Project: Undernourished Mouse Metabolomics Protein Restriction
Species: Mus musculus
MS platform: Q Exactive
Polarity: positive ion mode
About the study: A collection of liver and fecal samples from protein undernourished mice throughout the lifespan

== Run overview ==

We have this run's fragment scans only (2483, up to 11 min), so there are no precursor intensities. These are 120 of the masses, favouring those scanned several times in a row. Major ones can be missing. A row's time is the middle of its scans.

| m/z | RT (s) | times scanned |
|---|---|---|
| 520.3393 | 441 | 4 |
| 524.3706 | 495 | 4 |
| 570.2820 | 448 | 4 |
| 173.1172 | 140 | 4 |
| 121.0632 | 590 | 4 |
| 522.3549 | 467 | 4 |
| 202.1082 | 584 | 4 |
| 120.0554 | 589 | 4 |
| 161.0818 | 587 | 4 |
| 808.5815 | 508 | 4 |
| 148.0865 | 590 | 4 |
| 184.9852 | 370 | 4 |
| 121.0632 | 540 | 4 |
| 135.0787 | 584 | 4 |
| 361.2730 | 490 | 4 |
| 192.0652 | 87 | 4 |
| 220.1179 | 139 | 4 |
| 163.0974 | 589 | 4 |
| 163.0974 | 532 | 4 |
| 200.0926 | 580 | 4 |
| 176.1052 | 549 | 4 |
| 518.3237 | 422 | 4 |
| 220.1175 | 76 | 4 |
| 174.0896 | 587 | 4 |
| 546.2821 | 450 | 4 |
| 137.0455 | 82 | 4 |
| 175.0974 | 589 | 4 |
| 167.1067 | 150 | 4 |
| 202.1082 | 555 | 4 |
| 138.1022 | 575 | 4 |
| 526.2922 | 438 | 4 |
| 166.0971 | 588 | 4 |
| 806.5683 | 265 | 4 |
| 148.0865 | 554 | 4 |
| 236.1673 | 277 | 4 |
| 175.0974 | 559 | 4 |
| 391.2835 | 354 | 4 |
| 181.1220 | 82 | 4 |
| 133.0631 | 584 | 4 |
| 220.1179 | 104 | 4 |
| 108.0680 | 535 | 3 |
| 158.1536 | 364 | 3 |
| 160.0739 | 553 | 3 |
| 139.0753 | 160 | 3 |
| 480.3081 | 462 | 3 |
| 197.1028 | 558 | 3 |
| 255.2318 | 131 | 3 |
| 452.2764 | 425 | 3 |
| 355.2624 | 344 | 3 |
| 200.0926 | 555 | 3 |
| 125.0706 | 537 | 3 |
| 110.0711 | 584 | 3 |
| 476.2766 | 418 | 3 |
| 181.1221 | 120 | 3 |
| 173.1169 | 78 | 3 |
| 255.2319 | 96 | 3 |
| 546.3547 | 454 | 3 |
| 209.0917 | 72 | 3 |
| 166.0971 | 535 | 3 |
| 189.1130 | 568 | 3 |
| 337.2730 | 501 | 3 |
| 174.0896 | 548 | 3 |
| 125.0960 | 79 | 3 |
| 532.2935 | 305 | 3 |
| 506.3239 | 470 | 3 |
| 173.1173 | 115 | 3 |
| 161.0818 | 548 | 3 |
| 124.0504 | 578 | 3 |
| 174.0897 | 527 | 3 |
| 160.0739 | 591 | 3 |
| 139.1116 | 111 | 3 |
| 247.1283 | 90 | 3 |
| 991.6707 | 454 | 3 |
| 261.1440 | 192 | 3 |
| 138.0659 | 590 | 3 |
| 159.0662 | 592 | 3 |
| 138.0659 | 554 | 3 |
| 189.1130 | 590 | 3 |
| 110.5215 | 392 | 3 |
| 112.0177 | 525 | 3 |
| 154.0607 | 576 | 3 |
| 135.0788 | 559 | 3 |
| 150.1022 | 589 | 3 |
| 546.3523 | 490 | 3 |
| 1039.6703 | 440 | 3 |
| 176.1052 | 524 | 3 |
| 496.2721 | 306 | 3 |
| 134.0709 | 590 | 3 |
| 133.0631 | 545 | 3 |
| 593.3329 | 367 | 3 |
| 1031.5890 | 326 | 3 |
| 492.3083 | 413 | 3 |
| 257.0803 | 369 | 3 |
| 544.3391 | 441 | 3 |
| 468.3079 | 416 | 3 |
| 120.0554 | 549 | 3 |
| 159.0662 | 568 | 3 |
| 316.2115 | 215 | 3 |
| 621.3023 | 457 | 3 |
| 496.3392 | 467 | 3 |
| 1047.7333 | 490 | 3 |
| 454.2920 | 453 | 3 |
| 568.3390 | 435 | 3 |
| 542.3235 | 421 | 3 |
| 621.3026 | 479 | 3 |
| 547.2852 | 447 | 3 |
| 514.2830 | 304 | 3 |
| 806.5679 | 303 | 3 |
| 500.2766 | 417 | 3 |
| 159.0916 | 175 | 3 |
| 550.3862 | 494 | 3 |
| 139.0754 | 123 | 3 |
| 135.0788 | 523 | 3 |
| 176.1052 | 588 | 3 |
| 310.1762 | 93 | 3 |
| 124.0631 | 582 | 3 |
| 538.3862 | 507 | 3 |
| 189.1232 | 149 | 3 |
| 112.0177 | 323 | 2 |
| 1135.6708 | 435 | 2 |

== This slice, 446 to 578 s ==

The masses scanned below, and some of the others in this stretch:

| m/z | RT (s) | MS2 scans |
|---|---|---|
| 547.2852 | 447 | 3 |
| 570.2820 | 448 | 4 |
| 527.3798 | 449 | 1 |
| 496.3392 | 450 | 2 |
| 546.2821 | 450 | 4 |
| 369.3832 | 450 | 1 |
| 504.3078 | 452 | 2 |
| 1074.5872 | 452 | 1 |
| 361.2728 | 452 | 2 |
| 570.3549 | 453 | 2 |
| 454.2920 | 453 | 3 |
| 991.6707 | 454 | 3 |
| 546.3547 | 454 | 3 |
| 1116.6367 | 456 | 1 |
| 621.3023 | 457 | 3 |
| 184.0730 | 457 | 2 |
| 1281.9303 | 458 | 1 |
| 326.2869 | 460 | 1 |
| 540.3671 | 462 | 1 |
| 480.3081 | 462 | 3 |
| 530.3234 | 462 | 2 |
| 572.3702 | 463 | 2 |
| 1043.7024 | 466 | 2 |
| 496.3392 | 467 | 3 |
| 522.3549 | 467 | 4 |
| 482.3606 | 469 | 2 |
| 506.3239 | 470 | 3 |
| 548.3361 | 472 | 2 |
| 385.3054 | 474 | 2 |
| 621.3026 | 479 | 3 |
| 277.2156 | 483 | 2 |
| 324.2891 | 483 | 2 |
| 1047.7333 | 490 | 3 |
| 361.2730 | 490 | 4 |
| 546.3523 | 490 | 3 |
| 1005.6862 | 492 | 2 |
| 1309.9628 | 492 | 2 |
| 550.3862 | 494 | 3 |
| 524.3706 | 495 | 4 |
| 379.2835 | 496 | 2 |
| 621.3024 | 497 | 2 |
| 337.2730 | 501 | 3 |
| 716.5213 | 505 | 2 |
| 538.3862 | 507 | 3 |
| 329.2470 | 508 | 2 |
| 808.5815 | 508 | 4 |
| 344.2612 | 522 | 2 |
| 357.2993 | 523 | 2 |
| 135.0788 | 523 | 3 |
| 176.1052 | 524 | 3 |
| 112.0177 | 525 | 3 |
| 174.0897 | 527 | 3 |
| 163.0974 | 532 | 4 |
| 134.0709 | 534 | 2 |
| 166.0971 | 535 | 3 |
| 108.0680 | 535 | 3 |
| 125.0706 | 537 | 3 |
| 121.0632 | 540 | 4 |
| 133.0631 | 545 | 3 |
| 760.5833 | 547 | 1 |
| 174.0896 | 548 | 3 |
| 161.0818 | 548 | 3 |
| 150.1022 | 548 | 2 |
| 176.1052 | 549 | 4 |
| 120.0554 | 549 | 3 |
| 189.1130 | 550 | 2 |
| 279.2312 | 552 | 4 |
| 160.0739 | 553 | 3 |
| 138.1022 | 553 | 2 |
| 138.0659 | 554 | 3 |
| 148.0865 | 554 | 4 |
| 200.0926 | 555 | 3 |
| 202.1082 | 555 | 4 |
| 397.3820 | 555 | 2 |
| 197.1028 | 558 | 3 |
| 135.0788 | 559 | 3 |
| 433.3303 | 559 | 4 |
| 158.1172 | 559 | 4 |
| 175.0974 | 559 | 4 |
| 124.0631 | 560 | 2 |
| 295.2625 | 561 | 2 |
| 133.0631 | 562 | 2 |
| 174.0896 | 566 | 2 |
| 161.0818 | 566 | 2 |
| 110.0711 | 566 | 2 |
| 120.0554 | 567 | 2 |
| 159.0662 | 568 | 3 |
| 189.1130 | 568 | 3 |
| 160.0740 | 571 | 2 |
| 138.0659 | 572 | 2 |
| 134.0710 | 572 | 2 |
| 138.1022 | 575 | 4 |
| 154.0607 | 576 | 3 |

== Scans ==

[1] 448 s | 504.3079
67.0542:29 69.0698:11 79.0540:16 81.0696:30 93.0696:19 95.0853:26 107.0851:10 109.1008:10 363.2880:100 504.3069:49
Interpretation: Fragments are those of a lysophosphatidylethanolamine. Mass fits LPE 20:3, C25H46NO7P, as [M+H]+.
Assigned peaks: 67.0542 C5H7+ | 69.0698 C5H9+ | 79.0540 C6H7+ | 81.0696 C6H9+ | 93.0696 C7H9+ | 95.0853 C7H11+ | 107.0851 C8H11+ | 109.1008 C8H13+ | 363.2880 C23H39O3+ loss of C2H8NO4P | 504.3069 precursor

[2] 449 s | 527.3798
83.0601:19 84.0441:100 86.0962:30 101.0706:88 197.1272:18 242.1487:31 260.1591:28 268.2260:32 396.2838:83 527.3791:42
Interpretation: Ion C27H51N4O6+, likely [M+H]+ of C27H50N4O6; structure open. (p = 0.99). Class: Carboxylic acids and derivatives.
Assigned peaks: 83.0601 C4H7N2+ | 84.0441 C4H6NO+ | 86.0962 C5H12N+ | 101.0706 C4H9N2O+ | 197.1272 C10H17N2O2+ | 242.1487 C11H20N3O3+ | 260.1591 C11H22N3O4+ | 268.2260 C16H30NO2+ | 396.2838 C21H38N3O4+ loss of C6H13NO2 | 527.3791 precursor

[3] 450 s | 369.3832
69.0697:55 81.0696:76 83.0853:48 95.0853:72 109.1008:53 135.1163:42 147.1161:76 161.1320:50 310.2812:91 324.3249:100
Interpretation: Precursor loses C2H7N to 324.3249. Small ions: 161.1320 C12H17+, 147.1161 C11H15+, 135.1163 C10H15+, 109.1008 C8H13+, 95.0853 C7H11+, 83.0853 C6H11+, 81.0696 C6H9+, 69.0697 C5H9+. No formula scored well. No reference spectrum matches.

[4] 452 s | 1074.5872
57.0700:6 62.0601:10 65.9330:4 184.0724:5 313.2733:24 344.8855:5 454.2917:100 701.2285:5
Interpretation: Small ions: 62.0601 C2H8NO+, 57.0700 C4H9+. No formula scored well. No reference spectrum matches.

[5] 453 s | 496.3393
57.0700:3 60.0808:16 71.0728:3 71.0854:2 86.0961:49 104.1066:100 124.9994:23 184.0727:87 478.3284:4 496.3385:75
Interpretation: Lipid: LPC 16:0 (C24H50NO7P, [M+H]+).
Assigned peaks: 60.0808 C3H10N+ | 86.0961 C5H12N+ | 104.1066 C5H14NO+ | 124.9994 C2H6O4P+ | 184.0727 C5H15NO4P+ | 478.3284 C24H49NO6P+ loss of H2O | 496.3385 precursor

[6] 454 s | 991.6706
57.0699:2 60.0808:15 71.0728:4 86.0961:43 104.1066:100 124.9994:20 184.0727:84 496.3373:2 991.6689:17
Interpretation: Comes out with scan 5, and together they fit one molecule, C24H50NO7P, as [M+H]+ there and [2M+H]+ here. So this ion is probably C48H101N2O14P2+.
Assigned peaks: 60.0808 C3H10N+ | 86.0961 C5H12N+ | 104.1066 C5H14NO+ | 124.9994 C2H6O4P+ | 184.0727 C5H15NO4P+ | 991.6689 precursor

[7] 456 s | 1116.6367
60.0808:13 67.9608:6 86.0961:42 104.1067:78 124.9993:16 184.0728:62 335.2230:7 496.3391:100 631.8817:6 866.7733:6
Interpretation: Small ions: 104.1067 C5H14NO+, 86.0961 C5H12N+, 60.0808 C3H10N+. No formula scored well. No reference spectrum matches.

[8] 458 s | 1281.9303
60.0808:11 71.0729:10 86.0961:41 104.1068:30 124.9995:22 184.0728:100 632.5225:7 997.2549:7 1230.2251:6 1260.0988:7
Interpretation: Small ions: 104.1068 C5H14NO+, 86.0961 C5H12N+, 60.0808 C3H10N+. No formula scored well. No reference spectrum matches.

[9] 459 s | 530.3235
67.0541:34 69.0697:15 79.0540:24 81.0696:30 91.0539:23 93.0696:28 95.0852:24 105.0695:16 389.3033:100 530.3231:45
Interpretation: Fragments are those of a lysophosphatidylethanolamine. Mass fits LPE 22:4, C27H48NO7P, as [M+H]+. Double-bond position and branching are not determined.
Assigned peaks: 67.0541 C5H7+ | 69.0697 C5H9+ | 79.0540 C6H7+ | 81.0696 C6H9+ | 91.0539 C7H7+ | 93.0696 C7H9+ | 95.0852 C7H11+ | 105.0695 C8H9+ | 389.3033 C25H41O3+ loss of C2H8NO4P | 530.3231 precursor

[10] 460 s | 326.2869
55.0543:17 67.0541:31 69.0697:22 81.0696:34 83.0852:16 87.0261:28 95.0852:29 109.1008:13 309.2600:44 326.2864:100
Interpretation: Ion C20H40NS+, likely [M+H]+ of C20H39NS; structure open. (p = 0.96).
Possible structures for C20H39NS [M+H]+ (probability): CCCCCCCCC=CCCCCCCCC1NCCS1 (in silico) (0.16) | not listed (0.84)
Assigned peaks: 55.0543 C4H7+ | 67.0541 C5H7+ | 69.0697 C5H9+ | 81.0696 C6H9+ | 83.0852 C6H11+ | 87.0261 C4H7S+ | 95.0852 C7H11+ | 109.1008 C8H13+ | 309.2600 C20H37S+ loss of NH3 | 326.2864 precursor

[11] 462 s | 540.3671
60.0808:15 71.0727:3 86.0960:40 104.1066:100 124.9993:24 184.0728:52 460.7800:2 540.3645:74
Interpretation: Ion C26H55NO8P+, likely [M+H]+ of C26H54NO8P; structure open. (p = 0.95). Class: Glycerophospholipids.
Assigned peaks: 60.0808 C3H10N+ | 86.0960 C5H12N+ | 104.1066 C5H14NO+ | 124.9993 C2H6O4P+ | 184.0728 C5H15NO4P+ | 540.3645 precursor

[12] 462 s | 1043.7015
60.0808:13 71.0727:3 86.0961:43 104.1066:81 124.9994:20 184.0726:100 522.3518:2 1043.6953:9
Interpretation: Composition C52H105N2O14P2+; not identified further. (p = 0.99). Class: Glycerophospholipids.
Assigned peaks: 60.0808 C3H10N+ | 86.0961 C5H12N+ | 104.1066 C5H14NO+ | 124.9994 C2H6O4P+ | 184.0726 C5H15NO4P+ | 1043.6953 precursor

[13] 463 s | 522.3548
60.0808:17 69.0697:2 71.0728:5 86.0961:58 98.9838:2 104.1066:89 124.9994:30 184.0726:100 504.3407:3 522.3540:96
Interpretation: lysophosphatidylcholine; LPC 18:1; C26H52NO7P; [M+H]+.
Assigned peaks: 60.0808 C3H10N+ | 86.0961 C5H12N+ | 104.1066 C5H14NO+ | 124.9994 C2H6O4P+ | 184.0726 C5H15NO4P+ | 522.3540 precursor

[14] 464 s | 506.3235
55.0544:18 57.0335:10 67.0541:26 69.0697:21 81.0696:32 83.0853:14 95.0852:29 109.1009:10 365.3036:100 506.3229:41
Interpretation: lysophosphatidylethanolamine; LPE 20:2; C25H48NO7P; [M+H]+. Double-bond position and branching are not determined.
Assigned peaks: 55.0544 C4H7+ | 57.0335 C3H5O+ | 67.0541 C5H7+ | 69.0697 C5H9+ | 81.0696 C6H9+ | 83.0853 C6H11+ | 95.0852 C7H11+ | 109.1009 C8H13+ | 365.3036 C23H41O3+ loss of C2H8NO4P | 506.3229 precursor

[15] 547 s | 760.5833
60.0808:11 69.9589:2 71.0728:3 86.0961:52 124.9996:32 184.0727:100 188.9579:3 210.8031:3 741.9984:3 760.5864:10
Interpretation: [M+H]+ of PC 34:1, C42H82NO8P (rule-based lipid annotation).
Assigned peaks: 60.0808 C3H10N+ | 86.0961 C5H12N+ | 124.9996 C2H6O4P+ | 184.0727 C5H15NO4P+ | 760.5864 precursor

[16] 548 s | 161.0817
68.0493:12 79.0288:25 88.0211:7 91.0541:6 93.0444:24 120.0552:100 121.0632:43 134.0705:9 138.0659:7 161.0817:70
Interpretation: Composition C8H9N4+; not identified further. (p = 1.00).
Assigned peaks: 68.0493 C4H6N+ loss of C4H3N3 | 79.0288 C4H3N2+ loss of C4H6N2 | 93.0444 C5H5N2+ loss of C3H4N2 | 120.0552 C6H6N3+ loss of C2H3N | 121.0632 C6H7N3+• | 134.0705 C7H8N3+ loss of HCN | 161.0817 precursor

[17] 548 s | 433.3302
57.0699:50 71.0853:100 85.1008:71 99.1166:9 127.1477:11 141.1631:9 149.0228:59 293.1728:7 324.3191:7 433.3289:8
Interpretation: Ion C27H45O4+, likely [M+H]+ of C27H44O4; structure open. (p = 0.90). Class: Benzene and substituted derivatives.
Possible structures for C27H44O4 [M+H]+ (probability): CC(C)CCCCCCCOC(=O)c1ccccc1C(=O)OCCCCCCC(C)C (0.14) | 2-O-decyl 1-O-nonyl benzene-1,2-dicarboxylate, CCCCCCCCCCOC(=O)c1ccccc1C(=O)OCCCCCCCCC (0.09) | not listed (0.77)
Assigned peaks: 57.0699 C4H9+ | 71.0853 C5H11+ | 85.1008 C6H13+ | 99.1166 C7H15+ | 127.1477 C9H19+ | 141.1631 C10H21+ | 149.0228 C8H5O3+ | 293.1728 C17H25O4+ loss of C10H20 | 433.3289 precursor

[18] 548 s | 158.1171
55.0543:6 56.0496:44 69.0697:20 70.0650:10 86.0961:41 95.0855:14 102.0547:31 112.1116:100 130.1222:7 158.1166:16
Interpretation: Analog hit: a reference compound | CCC=CCCCNC(C)C(=O)O | [M+H]+ | delta -28.0313 | -C2H4. Likely C8H15NO2, observed as [M+H]+. The formula is firmer than the structure.
Assigned peaks: 55.0543 C4H7+ loss of C4H9NO2 | 56.0496 C3H6N+ loss of C5H10O2 | 69.0697 C5H9+ loss of C3H7NO2 | 70.0650 C4H8N+ loss of C4H8O2 | 95.0855 C7H11+ loss of CH5NO2 | 102.0547 C4H8NO2+ loss of C4H8 | 112.1116 C7H14N+ loss of CH2O2 | 158.1166 precursor

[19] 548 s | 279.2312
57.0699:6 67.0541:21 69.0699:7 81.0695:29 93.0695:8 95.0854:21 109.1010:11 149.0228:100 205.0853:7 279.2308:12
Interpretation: Composition C18H31O2+; not identified further. Some main peaks are unassigned, so the spectrum may be mixed.

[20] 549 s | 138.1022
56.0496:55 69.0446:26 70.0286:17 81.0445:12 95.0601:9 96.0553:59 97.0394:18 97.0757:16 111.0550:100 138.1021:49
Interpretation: Ion C7H12N3+, likely [M+H]+ of C7H11N3; structure open. (p = 0.85).
Possible structures for C7H11N3 [M+H]+ (probability): Isaxonine, CC(C)Nc1ncccn1 (0.07) | N'-(ethenyliminomethyl)-N-ethylideneethanimidamide, C=CN=CN=C(C)N=CC (0.04) | not listed (0.89)
Assigned peaks: 56.0496 C3H6N+ loss of C4H6N2 | 69.0446 C3H5N2+ loss of C4H7N | 81.0445 C4H5N2+ loss of C3H7N | 95.0601 C5H7N2+ loss of C2H5N | 96.0553 C4H6N3+ loss of C3H6 | 97.0757 C5H9N2+ loss of C2H3N | 138.1021 precursor

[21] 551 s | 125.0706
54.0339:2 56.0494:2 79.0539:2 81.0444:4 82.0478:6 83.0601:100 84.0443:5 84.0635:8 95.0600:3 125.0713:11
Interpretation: Ion C6H9N2O+, likely [M+H]+ of C6H8N2O; structure open. (p = 0.80).
Assigned peaks: 83.0601 C4H7N2+ loss of C2H2O | 84.0443 C4H6NO+ loss of C2H3N | 125.0713 precursor

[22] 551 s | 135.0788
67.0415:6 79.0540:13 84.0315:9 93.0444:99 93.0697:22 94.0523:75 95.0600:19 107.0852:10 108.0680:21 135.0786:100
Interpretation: Precursor loses HCN to 108.0680. Small ions: 107.0852 C8H11+, 95.0600 C5H7N2+, 93.0697 C7H9+, 93.0444 C5H5N2+, 79.0540 C6H7+. No formula scored well. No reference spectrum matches.

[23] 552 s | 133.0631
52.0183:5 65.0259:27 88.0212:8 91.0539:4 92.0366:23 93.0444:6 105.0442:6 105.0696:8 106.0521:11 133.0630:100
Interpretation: Precursor loses HCN to 106.0521. Small ions: 105.0696 C8H9+, 105.0442 C6H5N2+, 93.0444 C5H5N2+, 91.0539 C7H7+. No formula scored well. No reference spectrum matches.

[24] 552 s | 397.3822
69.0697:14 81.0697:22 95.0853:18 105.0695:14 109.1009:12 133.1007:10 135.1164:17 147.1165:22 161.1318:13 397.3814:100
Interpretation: Tentative composition C29H49+. (p = 0.79).
Assigned peaks: 69.0697 C5H9+ | 81.0697 C6H9+ | 95.0853 C7H11+ | 105.0695 C8H9+ | 109.1009 C8H13+ | 133.1007 C10H13+ | 135.1164 C10H15+ | 147.1165 C11H15+ | 161.1318 C12H17+ | 397.3814 precursor

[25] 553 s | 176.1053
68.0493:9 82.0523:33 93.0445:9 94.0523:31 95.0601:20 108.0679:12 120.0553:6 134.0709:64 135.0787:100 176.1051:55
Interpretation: Small ions: 134.0709 C7H8N3+, 120.0553 C6H6N3+, 68.0493 C4H6N+. No formula scored well. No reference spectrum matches.

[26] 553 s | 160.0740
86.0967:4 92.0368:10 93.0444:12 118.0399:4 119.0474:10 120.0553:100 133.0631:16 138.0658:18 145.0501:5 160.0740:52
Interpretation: Precursor loses HCN to 133.0631. Small ions: 145.0501 C7H5N4+, 120.0553 C6H6N3+, 93.0444 C5H5N2+. No formula scored well. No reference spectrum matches.

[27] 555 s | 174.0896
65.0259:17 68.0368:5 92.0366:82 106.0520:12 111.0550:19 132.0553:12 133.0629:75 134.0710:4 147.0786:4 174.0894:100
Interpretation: Small ions: 134.0710 C7H8N3+, 132.0553 C7H6N3+. No formula scored well. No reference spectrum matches.

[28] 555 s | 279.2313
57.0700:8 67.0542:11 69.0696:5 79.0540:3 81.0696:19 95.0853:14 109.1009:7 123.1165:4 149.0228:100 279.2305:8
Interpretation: Composition C18H31O2+; not identified further. Some main peaks are unassigned, so the spectrum may be mixed.

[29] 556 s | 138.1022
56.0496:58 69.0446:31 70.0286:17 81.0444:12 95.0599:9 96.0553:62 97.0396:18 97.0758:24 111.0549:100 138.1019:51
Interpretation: Ion C7H12N3+, likely [M+H]+ of C7H11N3; structure open. (p = 0.85).
Possible structures for C7H11N3 [M+H]+ (probability): Isaxonine, CC(C)Nc1ncccn1 (0.07) | N'-(ethenyliminomethyl)-N-ethylideneethanimidamide, C=CN=CN=C(C)N=CC (0.04) | not listed (0.89)
Assigned peaks: 56.0496 C3H6N+ loss of C4H6N2 | 69.0446 C3H5N2+ loss of C4H7N | 81.0444 C4H5N2+ loss of C3H7N | 95.0599 C5H7N2+ loss of C2H5N | 96.0553 C4H6N3+ loss of C3H6 | 97.0758 C5H9N2+ loss of C2H3N | 138.1019 precursor

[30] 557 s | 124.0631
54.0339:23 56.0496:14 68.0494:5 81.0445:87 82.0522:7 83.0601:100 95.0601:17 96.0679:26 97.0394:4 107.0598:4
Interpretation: Precursor loses CO to 96.0679. Small ions: 95.0601 C5H7N2+, 83.0601 C4H7N2+, 81.0445 C4H5N2+, 56.0496 C3H6N+, 54.0339 C3H4N+. No formula scored well. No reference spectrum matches.

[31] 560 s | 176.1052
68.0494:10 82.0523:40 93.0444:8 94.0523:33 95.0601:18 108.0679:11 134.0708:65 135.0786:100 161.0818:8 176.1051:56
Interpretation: Small ions: 161.0818 C8H9N4+, 134.0708 C7H8N3+, 68.0494 C4H6N+. No formula scored well. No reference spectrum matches.

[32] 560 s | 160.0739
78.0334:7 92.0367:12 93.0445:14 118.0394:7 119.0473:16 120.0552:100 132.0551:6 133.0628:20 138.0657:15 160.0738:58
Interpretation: Precursor loses HCN to 133.0628. Small ions: 132.0551 C7H6N3+, 120.0552 C6H6N3+, 118.0394 C6H4N3+, 93.0445 C5H5N2+, 78.0334 C5H4N+. No formula scored well. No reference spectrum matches.

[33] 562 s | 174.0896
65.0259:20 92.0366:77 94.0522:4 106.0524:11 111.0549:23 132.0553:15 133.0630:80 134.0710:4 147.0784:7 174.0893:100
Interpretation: Small ions: 134.0710 C7H8N3+, 132.0553 C7H6N3+. No formula scored well. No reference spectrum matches.

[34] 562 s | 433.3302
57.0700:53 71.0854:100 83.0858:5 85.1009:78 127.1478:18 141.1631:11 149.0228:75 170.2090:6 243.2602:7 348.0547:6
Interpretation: Ion C27H45O4+, likely [M+H]+ of C27H44O4; structure open. (p = 0.91). Class: Benzene and substituted derivatives.
Possible structures for C27H44O4 [M+H]+ (probability): CC(C)CCCCCCCOC(=O)c1ccccc1C(=O)OCCCCCCC(C)C (0.14) | 2-O-decyl 1-O-nonyl benzene-1,2-dicarboxylate, CCCCCCCCCCOC(=O)c1ccccc1C(=O)OCCCCCCCCC (0.09) | not listed (0.77)
Assigned peaks: 57.0700 C4H9+ | 71.0854 C5H11+ | 83.0858 C6H11+ | 85.1009 C6H13+ | 127.1478 C9H19+ | 141.1631 C10H21+ | 149.0228 C8H5O3+

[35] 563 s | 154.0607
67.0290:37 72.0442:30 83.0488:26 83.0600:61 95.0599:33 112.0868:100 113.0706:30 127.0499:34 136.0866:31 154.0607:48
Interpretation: Tentative composition C6H8N3O2+. (p = 0.71).
Assigned peaks: 67.0290 C3H3N2+ loss of C3H5NO2 | 72.0442 C3H6NO+ loss of C3H2N2O | 83.0488 C5H7O+ loss of CHN3O | 83.0600 C4H7N2+ loss of C2HNO2 | 95.0599 C5H7N2+ loss of CHNO2 | 127.0499 C5H7N2O2+ loss of HCN | 154.0607 precursor

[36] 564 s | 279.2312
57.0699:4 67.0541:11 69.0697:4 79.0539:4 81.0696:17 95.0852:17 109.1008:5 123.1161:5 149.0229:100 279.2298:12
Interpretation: Composition C18H31O2+; not identified further. Some main peaks are unassigned, so the spectrum may be mixed.

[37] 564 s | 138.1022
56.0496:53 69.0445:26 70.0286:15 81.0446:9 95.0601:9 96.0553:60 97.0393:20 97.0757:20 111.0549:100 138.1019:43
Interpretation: Ion C7H12N3+, likely [M+H]+ of C7H11N3; structure open. (p = 0.85).
Possible structures for C7H11N3 [M+H]+ (probability): Isaxonine, CC(C)Nc1ncccn1 (0.07) | N'-(ethenyliminomethyl)-N-ethylideneethanimidamide, C=CN=CN=C(C)N=CC (0.04) | not listed (0.89)
Assigned peaks: 56.0496 C3H6N+ loss of C4H6N2 | 69.0445 C3H5N2+ loss of C4H7N | 81.0446 C4H5N2+ loss of C3H7N | 95.0601 C5H7N2+ loss of C2H5N | 96.0553 C4H6N3+ loss of C3H6 | 97.0757 C5H9N2+ loss of C2H3N | 138.1019 precursor

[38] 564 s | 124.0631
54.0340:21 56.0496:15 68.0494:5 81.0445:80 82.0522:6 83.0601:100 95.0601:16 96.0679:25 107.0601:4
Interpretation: Precursor loses CO to 96.0679. Small ions: 95.0601 C5H7N2+, 83.0601 C4H7N2+, 81.0445 C4H5N2+, 56.0496 C3H6N+, 54.0340 C3H4N+. No formula scored well. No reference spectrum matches.

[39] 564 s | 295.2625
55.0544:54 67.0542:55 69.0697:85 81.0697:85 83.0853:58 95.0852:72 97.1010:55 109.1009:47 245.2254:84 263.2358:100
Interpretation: Tentatively the lipid FA 18:1;O methyl ester (C19H36O3, [M+H-H2O]+). (p = 0.66).
Assigned peaks: 55.0544 C4H7+ | 67.0542 C5H7+ | 69.0697 C5H9+ | 81.0697 C6H9+ | 83.0853 C6H11+ | 95.0852 C7H11+ | 97.1010 C7H13+ loss of C12H22O2 | 109.1009 C8H13+ loss of C11H22O2 | 245.2254 C18H29+ | 263.2358 C18H31O+ loss of CH4O

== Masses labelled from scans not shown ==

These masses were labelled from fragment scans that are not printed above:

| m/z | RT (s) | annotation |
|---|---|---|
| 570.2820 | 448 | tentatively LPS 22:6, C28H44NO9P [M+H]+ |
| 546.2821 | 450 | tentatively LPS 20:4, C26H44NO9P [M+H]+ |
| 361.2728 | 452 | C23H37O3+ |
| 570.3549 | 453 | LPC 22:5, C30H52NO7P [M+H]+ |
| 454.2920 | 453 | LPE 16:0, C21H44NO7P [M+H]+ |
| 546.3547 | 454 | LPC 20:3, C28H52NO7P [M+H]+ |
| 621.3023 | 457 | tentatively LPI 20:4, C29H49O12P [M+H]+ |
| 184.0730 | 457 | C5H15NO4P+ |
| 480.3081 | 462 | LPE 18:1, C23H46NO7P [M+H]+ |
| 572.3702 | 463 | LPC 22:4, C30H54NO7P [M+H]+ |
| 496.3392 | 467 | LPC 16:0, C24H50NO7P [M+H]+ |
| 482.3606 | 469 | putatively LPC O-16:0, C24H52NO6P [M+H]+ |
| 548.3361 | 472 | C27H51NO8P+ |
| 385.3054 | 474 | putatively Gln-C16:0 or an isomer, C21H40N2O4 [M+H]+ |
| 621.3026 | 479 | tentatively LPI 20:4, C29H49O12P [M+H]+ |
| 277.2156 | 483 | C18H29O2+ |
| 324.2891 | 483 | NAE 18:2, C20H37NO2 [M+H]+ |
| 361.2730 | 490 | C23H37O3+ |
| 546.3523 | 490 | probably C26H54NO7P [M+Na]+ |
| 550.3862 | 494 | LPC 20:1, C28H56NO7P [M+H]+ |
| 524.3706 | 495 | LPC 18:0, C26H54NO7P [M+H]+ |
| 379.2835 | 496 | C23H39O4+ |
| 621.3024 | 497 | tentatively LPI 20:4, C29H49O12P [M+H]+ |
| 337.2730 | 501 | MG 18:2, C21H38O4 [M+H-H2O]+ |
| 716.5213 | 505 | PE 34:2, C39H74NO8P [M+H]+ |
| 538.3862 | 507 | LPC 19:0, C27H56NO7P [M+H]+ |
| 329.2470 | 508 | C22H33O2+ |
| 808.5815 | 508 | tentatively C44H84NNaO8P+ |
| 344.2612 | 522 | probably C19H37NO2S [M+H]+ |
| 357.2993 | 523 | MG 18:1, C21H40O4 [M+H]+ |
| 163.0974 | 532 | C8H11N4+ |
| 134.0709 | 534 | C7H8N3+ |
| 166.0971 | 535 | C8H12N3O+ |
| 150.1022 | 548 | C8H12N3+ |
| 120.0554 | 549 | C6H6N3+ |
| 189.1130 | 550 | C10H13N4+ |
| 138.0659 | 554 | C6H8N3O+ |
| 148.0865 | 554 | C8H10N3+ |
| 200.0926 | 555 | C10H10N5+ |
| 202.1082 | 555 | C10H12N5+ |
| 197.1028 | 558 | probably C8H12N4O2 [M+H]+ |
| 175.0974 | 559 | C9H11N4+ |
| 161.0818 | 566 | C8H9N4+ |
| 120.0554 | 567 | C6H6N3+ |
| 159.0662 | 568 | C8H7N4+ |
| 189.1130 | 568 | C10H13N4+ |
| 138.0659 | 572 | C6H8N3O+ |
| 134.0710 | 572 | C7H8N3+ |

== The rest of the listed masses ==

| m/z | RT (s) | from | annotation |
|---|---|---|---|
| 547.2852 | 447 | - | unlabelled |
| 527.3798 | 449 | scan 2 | probably C27H50N4O6 [M+H]+ |
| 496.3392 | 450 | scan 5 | LPC 16:0, C24H50NO7P [M+H]+ |
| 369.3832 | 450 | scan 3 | unlabelled |
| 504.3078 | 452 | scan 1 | LPE 20:3, C25H46NO7P [M+H]+ |
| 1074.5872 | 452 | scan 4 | unlabelled |
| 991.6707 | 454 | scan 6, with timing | probably [2M+H]+ of the molecule that gives 496.3392 (LPC 16:0) |
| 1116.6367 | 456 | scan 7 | unlabelled |
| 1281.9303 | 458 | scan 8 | unlabelled |
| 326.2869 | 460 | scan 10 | probably C20H39NS [M+H]+ |
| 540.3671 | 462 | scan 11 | probably C26H54NO8P [M+H]+ |
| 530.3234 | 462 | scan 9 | LPE 22:4, C27H48NO7P [M+H]+ |
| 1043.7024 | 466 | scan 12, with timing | probably [2M+H]+ of the molecule that gives 522.3549 (LPC 18:1) |
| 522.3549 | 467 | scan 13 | LPC 18:1, C26H52NO7P [M+H]+ |
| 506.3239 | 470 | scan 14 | LPE 20:2, C25H48NO7P [M+H]+ |
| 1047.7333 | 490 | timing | probably [2M+H]+ of the molecule that gives 546.3523 (C26H54NO7P) |
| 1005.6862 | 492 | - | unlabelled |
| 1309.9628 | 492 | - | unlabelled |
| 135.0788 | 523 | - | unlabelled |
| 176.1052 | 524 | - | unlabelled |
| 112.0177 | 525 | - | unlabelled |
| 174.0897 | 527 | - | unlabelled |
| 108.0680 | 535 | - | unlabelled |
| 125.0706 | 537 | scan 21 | probably C6H8N2O [M+H]+ |
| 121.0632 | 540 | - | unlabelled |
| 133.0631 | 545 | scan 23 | unlabelled |
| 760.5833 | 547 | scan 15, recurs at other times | PC 34:1, C42H82NO8P [M+H]+ (perhaps background, or a peak's tail) |
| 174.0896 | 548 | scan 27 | unlabelled |
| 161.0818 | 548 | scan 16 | C8H9N4+ |
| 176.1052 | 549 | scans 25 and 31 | unlabelled |
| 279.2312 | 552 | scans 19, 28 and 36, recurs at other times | probably C18H31O2+ (the spectrum may be mixed) (perhaps background, or a peak's tail) |
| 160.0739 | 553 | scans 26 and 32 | unlabelled |
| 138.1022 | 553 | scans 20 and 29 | probably C7H11N3 [M+H]+ |
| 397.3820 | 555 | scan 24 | tentatively C29H49+ |
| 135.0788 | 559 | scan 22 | unlabelled |
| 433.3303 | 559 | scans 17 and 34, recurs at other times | probably C27H44O4 [M+H]+ (perhaps background, or a peak's tail) |
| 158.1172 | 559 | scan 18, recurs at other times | probably C8H15NO2 [M+H]+ (perhaps background, or a peak's tail) |
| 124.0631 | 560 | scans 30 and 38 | unlabelled |
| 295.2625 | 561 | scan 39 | tentatively FA 18:1;O methyl ester, C19H36O3 [M+H-H2O]+ |
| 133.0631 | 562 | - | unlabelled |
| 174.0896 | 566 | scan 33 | unlabelled |
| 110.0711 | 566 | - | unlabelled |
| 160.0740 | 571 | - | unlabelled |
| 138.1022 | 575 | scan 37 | probably C7H11N3 [M+H]+ |
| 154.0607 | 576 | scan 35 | tentatively C6H8N3O2+ |

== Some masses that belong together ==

- At 450 s, 2 masses probably come from one molecule, LPC 16:0 (C24H50NO7P): 496.3392 [M+H]+ and 991.6707 [2M+H]+.
- At 467 s, 2 masses probably come from one molecule, LPC 18:1 (C26H52NO7P): 522.3549 [M+H]+ and 1043.7024 [2M+H]+.
- At 490 s, 2 masses probably come from one molecule, C26H54NO7P: 546.3523 [M+Na]+ and 1047.7333 [2M+H]+.